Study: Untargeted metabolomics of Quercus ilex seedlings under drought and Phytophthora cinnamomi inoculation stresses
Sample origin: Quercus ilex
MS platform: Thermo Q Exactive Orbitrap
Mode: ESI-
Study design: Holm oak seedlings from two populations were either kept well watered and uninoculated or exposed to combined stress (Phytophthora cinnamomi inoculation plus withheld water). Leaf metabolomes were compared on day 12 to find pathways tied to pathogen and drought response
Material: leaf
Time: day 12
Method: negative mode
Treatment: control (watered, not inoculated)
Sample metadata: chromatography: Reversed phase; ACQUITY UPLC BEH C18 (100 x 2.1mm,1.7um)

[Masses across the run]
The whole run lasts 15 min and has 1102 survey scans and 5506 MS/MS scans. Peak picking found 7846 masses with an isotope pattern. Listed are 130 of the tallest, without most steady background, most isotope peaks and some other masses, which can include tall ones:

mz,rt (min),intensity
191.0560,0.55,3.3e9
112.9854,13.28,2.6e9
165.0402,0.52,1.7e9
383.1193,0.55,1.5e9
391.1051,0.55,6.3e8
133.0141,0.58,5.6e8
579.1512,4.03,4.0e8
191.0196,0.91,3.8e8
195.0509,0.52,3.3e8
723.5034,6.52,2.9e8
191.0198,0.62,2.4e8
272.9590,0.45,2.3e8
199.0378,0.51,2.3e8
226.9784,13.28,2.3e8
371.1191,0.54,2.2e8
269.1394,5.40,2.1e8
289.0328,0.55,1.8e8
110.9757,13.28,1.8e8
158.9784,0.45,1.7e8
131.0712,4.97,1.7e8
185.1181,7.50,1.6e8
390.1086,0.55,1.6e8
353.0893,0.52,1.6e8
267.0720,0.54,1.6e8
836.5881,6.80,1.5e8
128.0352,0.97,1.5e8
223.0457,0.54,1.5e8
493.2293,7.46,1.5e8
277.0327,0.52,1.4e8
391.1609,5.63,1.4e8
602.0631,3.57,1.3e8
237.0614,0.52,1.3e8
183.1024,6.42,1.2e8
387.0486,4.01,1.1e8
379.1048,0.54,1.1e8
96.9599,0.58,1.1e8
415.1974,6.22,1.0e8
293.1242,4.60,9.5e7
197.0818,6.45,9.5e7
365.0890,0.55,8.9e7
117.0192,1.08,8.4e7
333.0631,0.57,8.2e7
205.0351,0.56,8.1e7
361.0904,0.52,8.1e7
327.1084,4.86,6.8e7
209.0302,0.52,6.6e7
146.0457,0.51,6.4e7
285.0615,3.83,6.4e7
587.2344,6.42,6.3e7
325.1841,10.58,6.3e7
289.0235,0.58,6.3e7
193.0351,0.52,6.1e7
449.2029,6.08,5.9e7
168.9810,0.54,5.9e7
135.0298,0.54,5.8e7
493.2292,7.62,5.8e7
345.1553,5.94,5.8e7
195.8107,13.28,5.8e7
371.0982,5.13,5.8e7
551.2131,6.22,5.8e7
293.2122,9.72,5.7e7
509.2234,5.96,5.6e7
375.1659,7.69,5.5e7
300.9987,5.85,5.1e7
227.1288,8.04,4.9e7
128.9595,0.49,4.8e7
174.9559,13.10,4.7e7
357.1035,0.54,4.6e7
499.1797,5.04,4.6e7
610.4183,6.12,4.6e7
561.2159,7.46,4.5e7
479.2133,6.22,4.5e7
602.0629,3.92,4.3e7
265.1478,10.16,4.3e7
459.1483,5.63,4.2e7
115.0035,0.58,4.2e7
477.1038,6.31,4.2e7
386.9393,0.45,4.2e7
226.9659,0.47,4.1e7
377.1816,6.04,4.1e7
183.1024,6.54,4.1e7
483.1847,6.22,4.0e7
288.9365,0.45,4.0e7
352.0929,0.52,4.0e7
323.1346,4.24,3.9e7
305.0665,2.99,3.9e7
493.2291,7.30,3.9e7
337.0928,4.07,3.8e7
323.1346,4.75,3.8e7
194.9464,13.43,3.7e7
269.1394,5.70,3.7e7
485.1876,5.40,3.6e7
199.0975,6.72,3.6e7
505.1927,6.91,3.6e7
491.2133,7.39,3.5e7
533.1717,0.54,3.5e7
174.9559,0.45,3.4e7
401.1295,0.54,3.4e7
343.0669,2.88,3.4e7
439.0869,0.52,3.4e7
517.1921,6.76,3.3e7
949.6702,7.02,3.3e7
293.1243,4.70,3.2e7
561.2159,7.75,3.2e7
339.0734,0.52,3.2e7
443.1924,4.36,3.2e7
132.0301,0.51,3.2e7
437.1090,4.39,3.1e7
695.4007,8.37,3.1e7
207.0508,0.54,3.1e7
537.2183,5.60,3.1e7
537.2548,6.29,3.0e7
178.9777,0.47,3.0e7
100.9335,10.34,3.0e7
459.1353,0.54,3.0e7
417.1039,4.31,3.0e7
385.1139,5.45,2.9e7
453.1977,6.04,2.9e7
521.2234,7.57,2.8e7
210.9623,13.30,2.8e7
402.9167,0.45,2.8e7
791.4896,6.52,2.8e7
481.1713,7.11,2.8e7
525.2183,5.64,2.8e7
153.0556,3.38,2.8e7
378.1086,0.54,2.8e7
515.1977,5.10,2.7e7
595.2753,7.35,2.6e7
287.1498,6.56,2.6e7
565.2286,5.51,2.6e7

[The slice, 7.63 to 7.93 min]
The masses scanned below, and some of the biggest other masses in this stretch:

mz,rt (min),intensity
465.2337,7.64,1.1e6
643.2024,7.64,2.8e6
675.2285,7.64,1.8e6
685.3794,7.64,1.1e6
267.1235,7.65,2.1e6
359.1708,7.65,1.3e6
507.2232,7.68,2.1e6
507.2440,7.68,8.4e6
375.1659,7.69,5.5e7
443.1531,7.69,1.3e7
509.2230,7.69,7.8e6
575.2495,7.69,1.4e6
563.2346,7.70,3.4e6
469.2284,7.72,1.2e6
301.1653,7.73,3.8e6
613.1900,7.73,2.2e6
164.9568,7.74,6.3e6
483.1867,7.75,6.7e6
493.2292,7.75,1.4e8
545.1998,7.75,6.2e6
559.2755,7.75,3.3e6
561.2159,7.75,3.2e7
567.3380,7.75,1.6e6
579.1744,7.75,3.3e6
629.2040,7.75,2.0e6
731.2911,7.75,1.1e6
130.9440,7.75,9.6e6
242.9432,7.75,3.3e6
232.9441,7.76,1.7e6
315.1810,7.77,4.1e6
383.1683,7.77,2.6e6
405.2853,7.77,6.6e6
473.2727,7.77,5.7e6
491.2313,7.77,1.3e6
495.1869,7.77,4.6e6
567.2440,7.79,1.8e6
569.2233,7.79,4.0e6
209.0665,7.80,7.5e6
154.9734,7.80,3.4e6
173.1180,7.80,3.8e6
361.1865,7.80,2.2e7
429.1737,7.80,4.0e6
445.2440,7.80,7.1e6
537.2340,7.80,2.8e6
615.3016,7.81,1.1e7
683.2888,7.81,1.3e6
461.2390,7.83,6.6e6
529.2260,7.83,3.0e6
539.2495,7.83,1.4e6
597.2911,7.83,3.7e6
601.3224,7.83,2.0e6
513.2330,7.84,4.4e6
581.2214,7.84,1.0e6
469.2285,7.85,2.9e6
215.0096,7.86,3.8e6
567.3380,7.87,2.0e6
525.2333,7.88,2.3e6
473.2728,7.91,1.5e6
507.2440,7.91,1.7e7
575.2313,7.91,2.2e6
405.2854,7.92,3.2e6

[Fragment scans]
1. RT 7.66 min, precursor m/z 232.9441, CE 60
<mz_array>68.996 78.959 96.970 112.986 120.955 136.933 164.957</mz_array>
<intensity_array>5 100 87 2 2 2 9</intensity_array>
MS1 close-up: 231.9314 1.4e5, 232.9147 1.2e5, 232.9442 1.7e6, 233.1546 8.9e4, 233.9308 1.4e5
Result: Likely inorganic or metal-containing ion. (p = 0.80)

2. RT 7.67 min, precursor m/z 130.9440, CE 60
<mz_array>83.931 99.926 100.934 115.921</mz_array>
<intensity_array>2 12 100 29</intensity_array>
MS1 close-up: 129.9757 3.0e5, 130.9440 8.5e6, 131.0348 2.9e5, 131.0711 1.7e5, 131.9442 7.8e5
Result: Likely inorganic or metal-containing ion. (p = 0.80)

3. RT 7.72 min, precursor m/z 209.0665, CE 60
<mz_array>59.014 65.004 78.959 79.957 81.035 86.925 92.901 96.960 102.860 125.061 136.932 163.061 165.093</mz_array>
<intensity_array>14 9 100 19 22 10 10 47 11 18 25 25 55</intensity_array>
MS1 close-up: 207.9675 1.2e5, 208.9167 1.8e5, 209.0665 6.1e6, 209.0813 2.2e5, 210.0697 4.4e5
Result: Composition C7H13O7-; not identified further. Some main peaks are unassigned, so the spectrum may be mixed.

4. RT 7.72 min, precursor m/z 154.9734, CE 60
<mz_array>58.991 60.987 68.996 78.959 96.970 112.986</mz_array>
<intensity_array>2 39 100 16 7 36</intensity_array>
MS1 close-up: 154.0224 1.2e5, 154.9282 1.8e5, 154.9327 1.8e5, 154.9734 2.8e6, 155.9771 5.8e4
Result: Likely inorganic or metal-containing ion. (p = 0.80)

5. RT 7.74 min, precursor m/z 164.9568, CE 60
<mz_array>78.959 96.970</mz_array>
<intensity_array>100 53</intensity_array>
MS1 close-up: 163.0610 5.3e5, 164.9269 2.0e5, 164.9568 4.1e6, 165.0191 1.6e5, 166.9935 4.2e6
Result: Tentatively dihydroxymethyl dihydrogen phosphate, O=P(O)(O)OC(O)O (CH5O6P, [M+Na-2H]-). This ion alone may not settle the call. (p = 0.57).
Peak assignments: 78.959 = O3P- loss of CH3NaO3; 96.970 = H2O4P- loss of CHNaO2

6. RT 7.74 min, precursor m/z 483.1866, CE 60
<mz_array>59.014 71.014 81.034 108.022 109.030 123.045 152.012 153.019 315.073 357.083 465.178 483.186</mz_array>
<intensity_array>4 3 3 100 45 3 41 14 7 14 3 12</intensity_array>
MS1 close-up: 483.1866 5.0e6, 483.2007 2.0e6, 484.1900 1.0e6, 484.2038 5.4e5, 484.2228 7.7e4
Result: C23H31O11-; most likely C23H32O11 as [M-H]-. No structure assigned. (p = 0.96).
Peak assignments: 59.014 = C2H3O2-; 108.022 = C6H4O2-•; 109.030 = C6H5O2-; 152.012 = C7H4O4-•; 153.019 = C7H5O4-; 315.073 = C13H15O9-; 357.083 = C15H17O10-; 483.186 = precursor

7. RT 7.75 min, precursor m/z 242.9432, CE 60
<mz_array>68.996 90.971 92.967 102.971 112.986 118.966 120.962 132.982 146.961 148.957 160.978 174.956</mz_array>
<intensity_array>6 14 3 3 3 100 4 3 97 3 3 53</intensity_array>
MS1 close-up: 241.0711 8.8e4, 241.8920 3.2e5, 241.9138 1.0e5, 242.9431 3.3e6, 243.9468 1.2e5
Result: Likely inorganic or metal-containing ion. (p = 0.80)

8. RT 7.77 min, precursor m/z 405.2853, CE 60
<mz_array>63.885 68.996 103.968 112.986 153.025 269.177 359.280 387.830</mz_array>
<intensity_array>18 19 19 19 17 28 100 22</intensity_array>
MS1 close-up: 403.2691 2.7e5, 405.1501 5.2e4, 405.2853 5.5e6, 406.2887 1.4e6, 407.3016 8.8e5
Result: Composition C21H41O7-; not identified further. A better scan would help confirm this. Some main peaks are unassigned, so the spectrum may be mixed.

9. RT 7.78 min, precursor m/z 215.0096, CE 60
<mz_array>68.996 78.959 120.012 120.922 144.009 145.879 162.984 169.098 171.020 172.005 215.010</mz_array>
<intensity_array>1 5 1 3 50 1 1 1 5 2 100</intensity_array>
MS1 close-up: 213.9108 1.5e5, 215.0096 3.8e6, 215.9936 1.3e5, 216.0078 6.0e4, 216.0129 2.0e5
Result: Tentative composition C10H3N2O4-. This spectrum alone may not be enough to confirm it. (p = 0.72).
Chance of each structure for C10H4N2O4 [M-H]-: pyrrolo[3,4-f]isoindole-1,3,5,7-tetrone, O=c1[nH]c(=O)c2cc3c(=O)[nH]c(=O)c3cc12: 0.29; pyrrolo[3,4-e]isoindole-1,3,6,8-tetrone, O=c1[nH]c(=O)c2c1ccc1c(=O)[nH]c(=O)c12: 0.04; not listed: 0.67

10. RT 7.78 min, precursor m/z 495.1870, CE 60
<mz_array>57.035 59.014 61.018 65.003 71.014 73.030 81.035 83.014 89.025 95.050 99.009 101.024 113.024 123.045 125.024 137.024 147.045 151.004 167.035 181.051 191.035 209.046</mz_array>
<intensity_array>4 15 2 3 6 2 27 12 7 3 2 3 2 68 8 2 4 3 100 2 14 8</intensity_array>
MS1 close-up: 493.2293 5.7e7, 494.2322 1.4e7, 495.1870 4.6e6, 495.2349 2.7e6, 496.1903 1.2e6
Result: C24H31O11-; most likely C24H32O11 as [M-H]-. No structure assigned. (p = 0.99). Likely class: Saccharolipids.
Peak assignments: 59.014 = C2H3O2-; 71.014 = C3H3O2-; 81.035 = C5H5O-; 83.014 = C4H3O2-; 89.025 = C3H5O3-; 123.045 = C7H7O2-; 125.024 = C6H5O3-; 147.045 = C9H7O2-; 167.035 = C8H7O4-; 191.035 = C10H7O4-; 209.046 = C10H9O5-
Chance of each structure for C24H32O11 [M-H]-: CC(=O)c1c(O)cc(OC2OC(COC(=O)C3=CCC(C(C)(C)O)CC3)C(O)C(O)C2O)cc1O (in silico): 0.16; not listed: 0.84

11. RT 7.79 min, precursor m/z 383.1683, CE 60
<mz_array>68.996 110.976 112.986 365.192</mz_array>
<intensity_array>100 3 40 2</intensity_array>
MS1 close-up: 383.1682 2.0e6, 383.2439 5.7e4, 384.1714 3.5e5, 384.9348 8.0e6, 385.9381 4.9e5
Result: Composition C17H26F3O6-; not identified further. This ion alone may not settle the call. (p = 0.98).
Peak assignments: 68.996 = CF3-; 112.986 = C2F3O2-

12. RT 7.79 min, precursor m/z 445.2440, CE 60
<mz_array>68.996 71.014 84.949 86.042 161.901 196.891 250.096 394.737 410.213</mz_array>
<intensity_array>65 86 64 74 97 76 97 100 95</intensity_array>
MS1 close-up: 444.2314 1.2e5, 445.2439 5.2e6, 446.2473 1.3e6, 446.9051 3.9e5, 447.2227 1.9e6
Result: Tentative composition C22H37O9-. A better scan would help confirm this. Some main peaks are unassigned, so the spectrum may be mixed.

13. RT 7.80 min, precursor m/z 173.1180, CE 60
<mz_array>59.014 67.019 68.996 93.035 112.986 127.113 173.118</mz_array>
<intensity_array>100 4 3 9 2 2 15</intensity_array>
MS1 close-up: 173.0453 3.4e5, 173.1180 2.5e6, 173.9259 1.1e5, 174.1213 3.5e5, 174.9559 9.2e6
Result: Tentative composition C9H17O3-. (p = 0.73).
Peak assignments: 59.014 = C2H3O2-; 67.019 = C4H3O-; 93.035 = C6H5O-; 173.118 = precursor

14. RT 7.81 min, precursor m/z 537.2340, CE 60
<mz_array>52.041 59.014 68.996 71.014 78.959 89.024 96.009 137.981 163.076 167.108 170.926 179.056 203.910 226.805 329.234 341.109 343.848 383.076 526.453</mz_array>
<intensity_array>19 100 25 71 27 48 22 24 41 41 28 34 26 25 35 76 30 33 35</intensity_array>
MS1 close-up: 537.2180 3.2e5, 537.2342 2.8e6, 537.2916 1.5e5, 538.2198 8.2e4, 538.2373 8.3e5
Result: Tentative composition C27H37O11-. (p = 0.79).
Peak assignments: 59.014 = C2H3O2-; 71.014 = C3H3O2-; 89.024 = C3H5O3-; 163.076 = C10H11O2-; 167.108 = C10H15O2-; 179.056 = C6H11O6-; 341.109 = C12H21O11-

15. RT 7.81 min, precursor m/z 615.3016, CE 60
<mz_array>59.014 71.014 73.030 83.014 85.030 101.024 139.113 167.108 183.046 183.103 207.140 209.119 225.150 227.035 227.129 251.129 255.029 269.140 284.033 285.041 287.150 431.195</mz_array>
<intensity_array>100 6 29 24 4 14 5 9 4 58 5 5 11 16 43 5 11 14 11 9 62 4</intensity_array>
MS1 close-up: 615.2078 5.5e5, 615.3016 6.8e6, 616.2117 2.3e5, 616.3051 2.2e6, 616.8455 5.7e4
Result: Tentative composition C30H47O13-. (p = 0.78).
Peak assignments: 59.014 = C2H3O2-; 71.014 = C3H3O2-; 73.030 = C3H5O2-; 83.014 = C4H3O2-; 101.024 = C4H5O3-; 139.113 = C9H15O-; 167.108 = C10H15O2-; 183.103 = C10H15O3-; 207.140 = C13H19O2-; 209.119 = C12H17O3-; 225.150 = C13H21O3-; 227.035 = C13H7O4-; 227.129 = C12H19O4-; 251.129 = C14H19O4-; 269.140 = C14H21O5-; 284.033 = C15H8O6-•; 285.041 = C15H9O6-; 287.150 = C14H23O6-

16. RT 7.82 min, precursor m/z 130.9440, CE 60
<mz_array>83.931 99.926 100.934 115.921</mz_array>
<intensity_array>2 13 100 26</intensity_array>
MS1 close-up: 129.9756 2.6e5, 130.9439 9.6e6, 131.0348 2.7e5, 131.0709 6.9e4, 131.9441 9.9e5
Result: Likely inorganic or metal-containing ion. (p = 0.80)

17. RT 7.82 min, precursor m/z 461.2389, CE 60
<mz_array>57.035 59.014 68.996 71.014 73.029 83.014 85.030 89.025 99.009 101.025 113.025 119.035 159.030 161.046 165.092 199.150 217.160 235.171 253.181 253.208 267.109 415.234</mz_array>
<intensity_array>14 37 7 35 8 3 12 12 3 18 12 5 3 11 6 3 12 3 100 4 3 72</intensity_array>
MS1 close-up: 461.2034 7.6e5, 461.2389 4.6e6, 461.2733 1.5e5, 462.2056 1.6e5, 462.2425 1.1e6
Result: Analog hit: icariside B5 | CC1=CC(=O)CC(C)(C)C1(O)CCC(C)OC1OC(CO)C(O)C(O)C1O | [M+HCOO]- | delta +28.0313 | +C2H4. Ion C22H37O10-, neutral C21H36O8. The link is tentative.
Peak assignments: 57.035 = C3H5O-; 59.014 = C2H3O2-; 71.014 = C3H3O2-; 73.029 = C3H5O2-; 83.014 = C4H3O2-; 85.030 = C4H5O2-; 89.025 = C3H5O3-; 99.009 = C4H3O3-; 101.025 = C4H5O3-; 113.025 = C5H5O3-; 119.035 = C4H7O4-; 159.030 = C6H7O5-; 161.046 = C6H9O5-; 235.171 = C15H23O2-; 253.181 = C15H25O3-; 415.234 = C21H35O8- loss of CH2O2

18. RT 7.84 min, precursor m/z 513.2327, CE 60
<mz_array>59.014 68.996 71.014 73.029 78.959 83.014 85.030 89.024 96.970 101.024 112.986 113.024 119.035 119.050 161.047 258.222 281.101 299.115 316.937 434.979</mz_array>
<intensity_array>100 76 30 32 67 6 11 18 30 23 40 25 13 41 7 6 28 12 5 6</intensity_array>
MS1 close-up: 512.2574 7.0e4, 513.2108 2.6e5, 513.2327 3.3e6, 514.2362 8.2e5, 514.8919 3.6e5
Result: Fragments with one fitting formula: 161.047 C7H5N4O-, 119.035 C4H7O4-, 113.024 C5H5O3-, 101.024 C4H5O3-, 89.024 C3H5O3-, 85.030 C4H5O2-, 83.014 C4H3O2-, 73.029 C3H5O2-, 71.014 C3H3O2-, 59.014 C2H3O2-.

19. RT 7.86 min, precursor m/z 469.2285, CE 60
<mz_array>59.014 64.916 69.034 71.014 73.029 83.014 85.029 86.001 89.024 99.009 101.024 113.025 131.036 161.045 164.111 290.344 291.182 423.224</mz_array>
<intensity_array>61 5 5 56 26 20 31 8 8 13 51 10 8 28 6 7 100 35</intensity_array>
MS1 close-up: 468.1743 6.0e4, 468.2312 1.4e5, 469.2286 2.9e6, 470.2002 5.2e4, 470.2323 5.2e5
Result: [M+HCOO]-, C19H36O10, CCCCCCCCOC1OC(COC2OCC(O)C(O)C2O)C(O)C(O)C1O, 2-octoxy-6-[[(2S,3R,4S,5R)-3,4,5-trihydroxyoxan-2-yl]oxymethyl]oxane-3,4,5-triol [level 2] A positional isomer or stereoisomer could give the same spectrum. Compound class: Lipids and lipid-like molecules > Fatty Acyls.
Peak assignments: 59.014 = C2H3O2-; 69.034 = C4H5O-; 71.014 = C3H3O2-; 73.029 = C3H5O2-; 83.014 = C4H3O2-; 85.029 = C4H5O2-; 89.024 = C3H5O3-; 99.009 = C4H3O3-; 101.024 = C4H5O3-; 113.025 = C5H5O3-; 131.036 = C5H7O4-; 161.045 = C6H9O5-; 291.182 = C14H27O6-; 423.224 = C19H35O10- loss of CH2O2

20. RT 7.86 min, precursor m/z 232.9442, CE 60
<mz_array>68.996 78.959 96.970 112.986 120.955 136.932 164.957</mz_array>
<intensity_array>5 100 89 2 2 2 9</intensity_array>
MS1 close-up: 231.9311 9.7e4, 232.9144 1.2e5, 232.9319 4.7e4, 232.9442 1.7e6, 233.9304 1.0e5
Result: Likely inorganic or metal-containing ion. (p = 0.80)

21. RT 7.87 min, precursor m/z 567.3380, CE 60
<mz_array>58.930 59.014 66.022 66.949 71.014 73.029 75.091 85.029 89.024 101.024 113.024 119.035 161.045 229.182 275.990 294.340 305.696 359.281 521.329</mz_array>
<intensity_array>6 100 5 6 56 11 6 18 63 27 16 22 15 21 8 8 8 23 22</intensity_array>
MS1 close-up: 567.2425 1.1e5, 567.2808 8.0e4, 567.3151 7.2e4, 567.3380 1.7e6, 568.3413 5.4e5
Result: Composition C27H51O12-; not identified further. (p = 1.00).
Peak assignments: 59.014 = C2H3O2-; 71.014 = C3H3O2-; 73.029 = C3H5O2-; 85.029 = C4H5O2-; 89.024 = C3H5O3-; 101.024 = C4H5O3-; 113.024 = C5H5O3-; 119.035 = C4H7O4-; 161.045 = C6H9O5-; 229.182 = C13H25O3-; 359.281 = C20H39O5-

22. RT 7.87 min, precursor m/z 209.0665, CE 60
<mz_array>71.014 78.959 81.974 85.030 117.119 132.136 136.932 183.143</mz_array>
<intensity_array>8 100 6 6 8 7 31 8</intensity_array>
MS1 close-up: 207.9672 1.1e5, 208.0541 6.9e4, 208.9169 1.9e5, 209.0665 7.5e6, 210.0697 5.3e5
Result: Tentative composition C7H13O7-. Some main peaks are unassigned, so the spectrum may be mixed.

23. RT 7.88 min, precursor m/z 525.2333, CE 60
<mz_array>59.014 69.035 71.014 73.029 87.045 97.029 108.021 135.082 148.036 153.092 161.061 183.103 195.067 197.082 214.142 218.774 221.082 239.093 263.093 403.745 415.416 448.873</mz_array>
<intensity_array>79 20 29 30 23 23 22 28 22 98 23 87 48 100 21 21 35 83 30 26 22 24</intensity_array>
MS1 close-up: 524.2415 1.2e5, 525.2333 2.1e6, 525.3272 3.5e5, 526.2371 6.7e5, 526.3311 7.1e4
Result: Candidate ion formulas, none certain: C26H37O11-, score 0.87. The first would be C26H38O11 as [M-H]-. If C26H37O11-: fragment formulas: 263.093 C14H15O5-, 239.093 C12H15O5-, 221.082 C12H13O4-, 197.082 C10H13O4-, 195.067 C10H11O4-, 183.103 C10H15O3-, 161.061 C10H9O2-, 153.092 C9H13O2-, 135.082 C9H11O-, 97.029 C5H5O2-, 87.045 C4H7O2-, 73.029 C3H5O2-, 71.014 C3H3O2-, 69.035 C4H5O-, 59.014 C2H3O2-.

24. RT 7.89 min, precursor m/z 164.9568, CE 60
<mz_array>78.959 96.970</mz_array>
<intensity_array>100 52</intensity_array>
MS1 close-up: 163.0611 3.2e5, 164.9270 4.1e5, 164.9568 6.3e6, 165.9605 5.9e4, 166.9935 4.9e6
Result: Tentatively dihydroxymethyl dihydrogen phosphate, O=P(O)(O)OC(O)O (CH5O6P, [M+Na-2H]-). This ion alone may not settle the call. (p = 0.59).
Peak assignments: 78.959 = O3P- loss of CH3NaO3; 96.970 = H2O4P- loss of CHNaO2

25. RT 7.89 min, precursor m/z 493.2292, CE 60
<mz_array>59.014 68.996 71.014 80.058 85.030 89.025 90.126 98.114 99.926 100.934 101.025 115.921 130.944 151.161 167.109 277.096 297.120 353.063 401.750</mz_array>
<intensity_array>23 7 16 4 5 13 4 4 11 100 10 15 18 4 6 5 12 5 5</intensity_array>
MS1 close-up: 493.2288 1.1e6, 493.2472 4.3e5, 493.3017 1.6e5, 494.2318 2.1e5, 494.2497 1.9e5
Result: Composition C22H37O12-; not identified further. A better scan would help confirm this. Some main peaks are unassigned, so the spectrum may be mixed.

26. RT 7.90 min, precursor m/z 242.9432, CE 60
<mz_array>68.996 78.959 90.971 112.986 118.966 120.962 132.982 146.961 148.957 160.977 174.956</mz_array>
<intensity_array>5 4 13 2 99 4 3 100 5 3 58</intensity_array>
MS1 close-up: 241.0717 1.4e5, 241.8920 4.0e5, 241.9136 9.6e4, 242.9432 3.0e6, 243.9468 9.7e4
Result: Likely inorganic or metal-containing ion. (p = 0.80)

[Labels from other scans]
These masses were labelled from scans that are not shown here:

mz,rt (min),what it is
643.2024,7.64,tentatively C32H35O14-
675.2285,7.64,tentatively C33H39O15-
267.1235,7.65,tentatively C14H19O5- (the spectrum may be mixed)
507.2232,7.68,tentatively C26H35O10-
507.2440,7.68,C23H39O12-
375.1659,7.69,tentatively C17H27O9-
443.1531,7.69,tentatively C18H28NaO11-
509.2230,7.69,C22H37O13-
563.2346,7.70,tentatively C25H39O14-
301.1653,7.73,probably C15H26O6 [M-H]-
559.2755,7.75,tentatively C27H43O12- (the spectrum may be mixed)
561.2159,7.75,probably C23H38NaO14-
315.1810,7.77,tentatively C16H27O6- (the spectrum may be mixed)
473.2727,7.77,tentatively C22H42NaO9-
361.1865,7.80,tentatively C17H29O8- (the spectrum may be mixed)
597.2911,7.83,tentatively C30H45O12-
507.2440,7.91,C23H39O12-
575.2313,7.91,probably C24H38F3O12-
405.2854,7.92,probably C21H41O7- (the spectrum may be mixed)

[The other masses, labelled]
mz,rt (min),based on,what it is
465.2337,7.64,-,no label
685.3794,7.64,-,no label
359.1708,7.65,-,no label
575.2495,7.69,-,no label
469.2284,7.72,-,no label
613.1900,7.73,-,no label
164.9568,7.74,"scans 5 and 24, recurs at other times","tentatively dihydroxymethyl dihydrogen phosphate, CH5O6P [M+Na-2H]- (perhaps background, or a peak's tail)"
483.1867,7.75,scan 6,probably C23H32O11 [M-H]-
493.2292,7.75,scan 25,probably C22H37O12- (the spectrum may be mixed)
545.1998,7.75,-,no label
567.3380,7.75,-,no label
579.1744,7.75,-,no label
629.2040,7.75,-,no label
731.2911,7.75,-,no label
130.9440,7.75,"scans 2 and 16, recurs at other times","probably an inorganic or metal-containing ion (perhaps background, or a peak's tail)"
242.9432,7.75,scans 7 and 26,probably an inorganic or metal-containing ion
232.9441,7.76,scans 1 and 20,probably an inorganic or metal-containing ion
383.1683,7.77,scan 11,probably C17H26F3O6-
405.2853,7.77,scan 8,probably C21H41O7- (the spectrum may be mixed)
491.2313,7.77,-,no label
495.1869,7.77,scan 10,probably C24H32O11 [M-H]-
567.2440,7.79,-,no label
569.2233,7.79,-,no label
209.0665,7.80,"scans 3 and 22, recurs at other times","probably C7H13O7- (the spectrum may be mixed) (perhaps background, or a peak's tail)"
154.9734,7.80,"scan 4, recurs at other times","probably an inorganic or metal-containing ion (perhaps background, or a peak's tail)"
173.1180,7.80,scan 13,tentatively C9H17O3-
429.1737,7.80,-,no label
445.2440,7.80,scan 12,tentatively C22H37O9- (the spectrum may be mixed)
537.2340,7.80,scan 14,tentatively C27H37O11-
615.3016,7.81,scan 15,tentatively C30H47O13-
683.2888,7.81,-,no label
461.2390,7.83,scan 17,probably C21H36O8 [M+HCOO]-
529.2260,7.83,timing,probably [M+HCOO+HCOONa]- of the molecule that gives 461.2390 (C21H36O8)
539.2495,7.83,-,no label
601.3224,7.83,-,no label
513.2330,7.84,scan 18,no label
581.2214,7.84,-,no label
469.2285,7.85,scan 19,"putatively 2-octoxy-6-[[(2S,3R,4S,5R)-3,4,5-trihydroxyoxan-2-yl]oxymethyl]oxane-3,4,5-triol or an isomer, C19H36O10 [M+HCOO]-"
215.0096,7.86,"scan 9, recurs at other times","tentatively C10H3N2O4- (perhaps background, or a peak's tail)"
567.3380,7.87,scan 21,C27H51O12-
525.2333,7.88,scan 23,no label
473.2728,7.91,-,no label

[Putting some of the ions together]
- At 7.83 min, 2 masses probably come from one molecule, C21H36O8: 461.2390 [M+HCOO]- and 529.2260 [M+HCOO+HCOONa]-.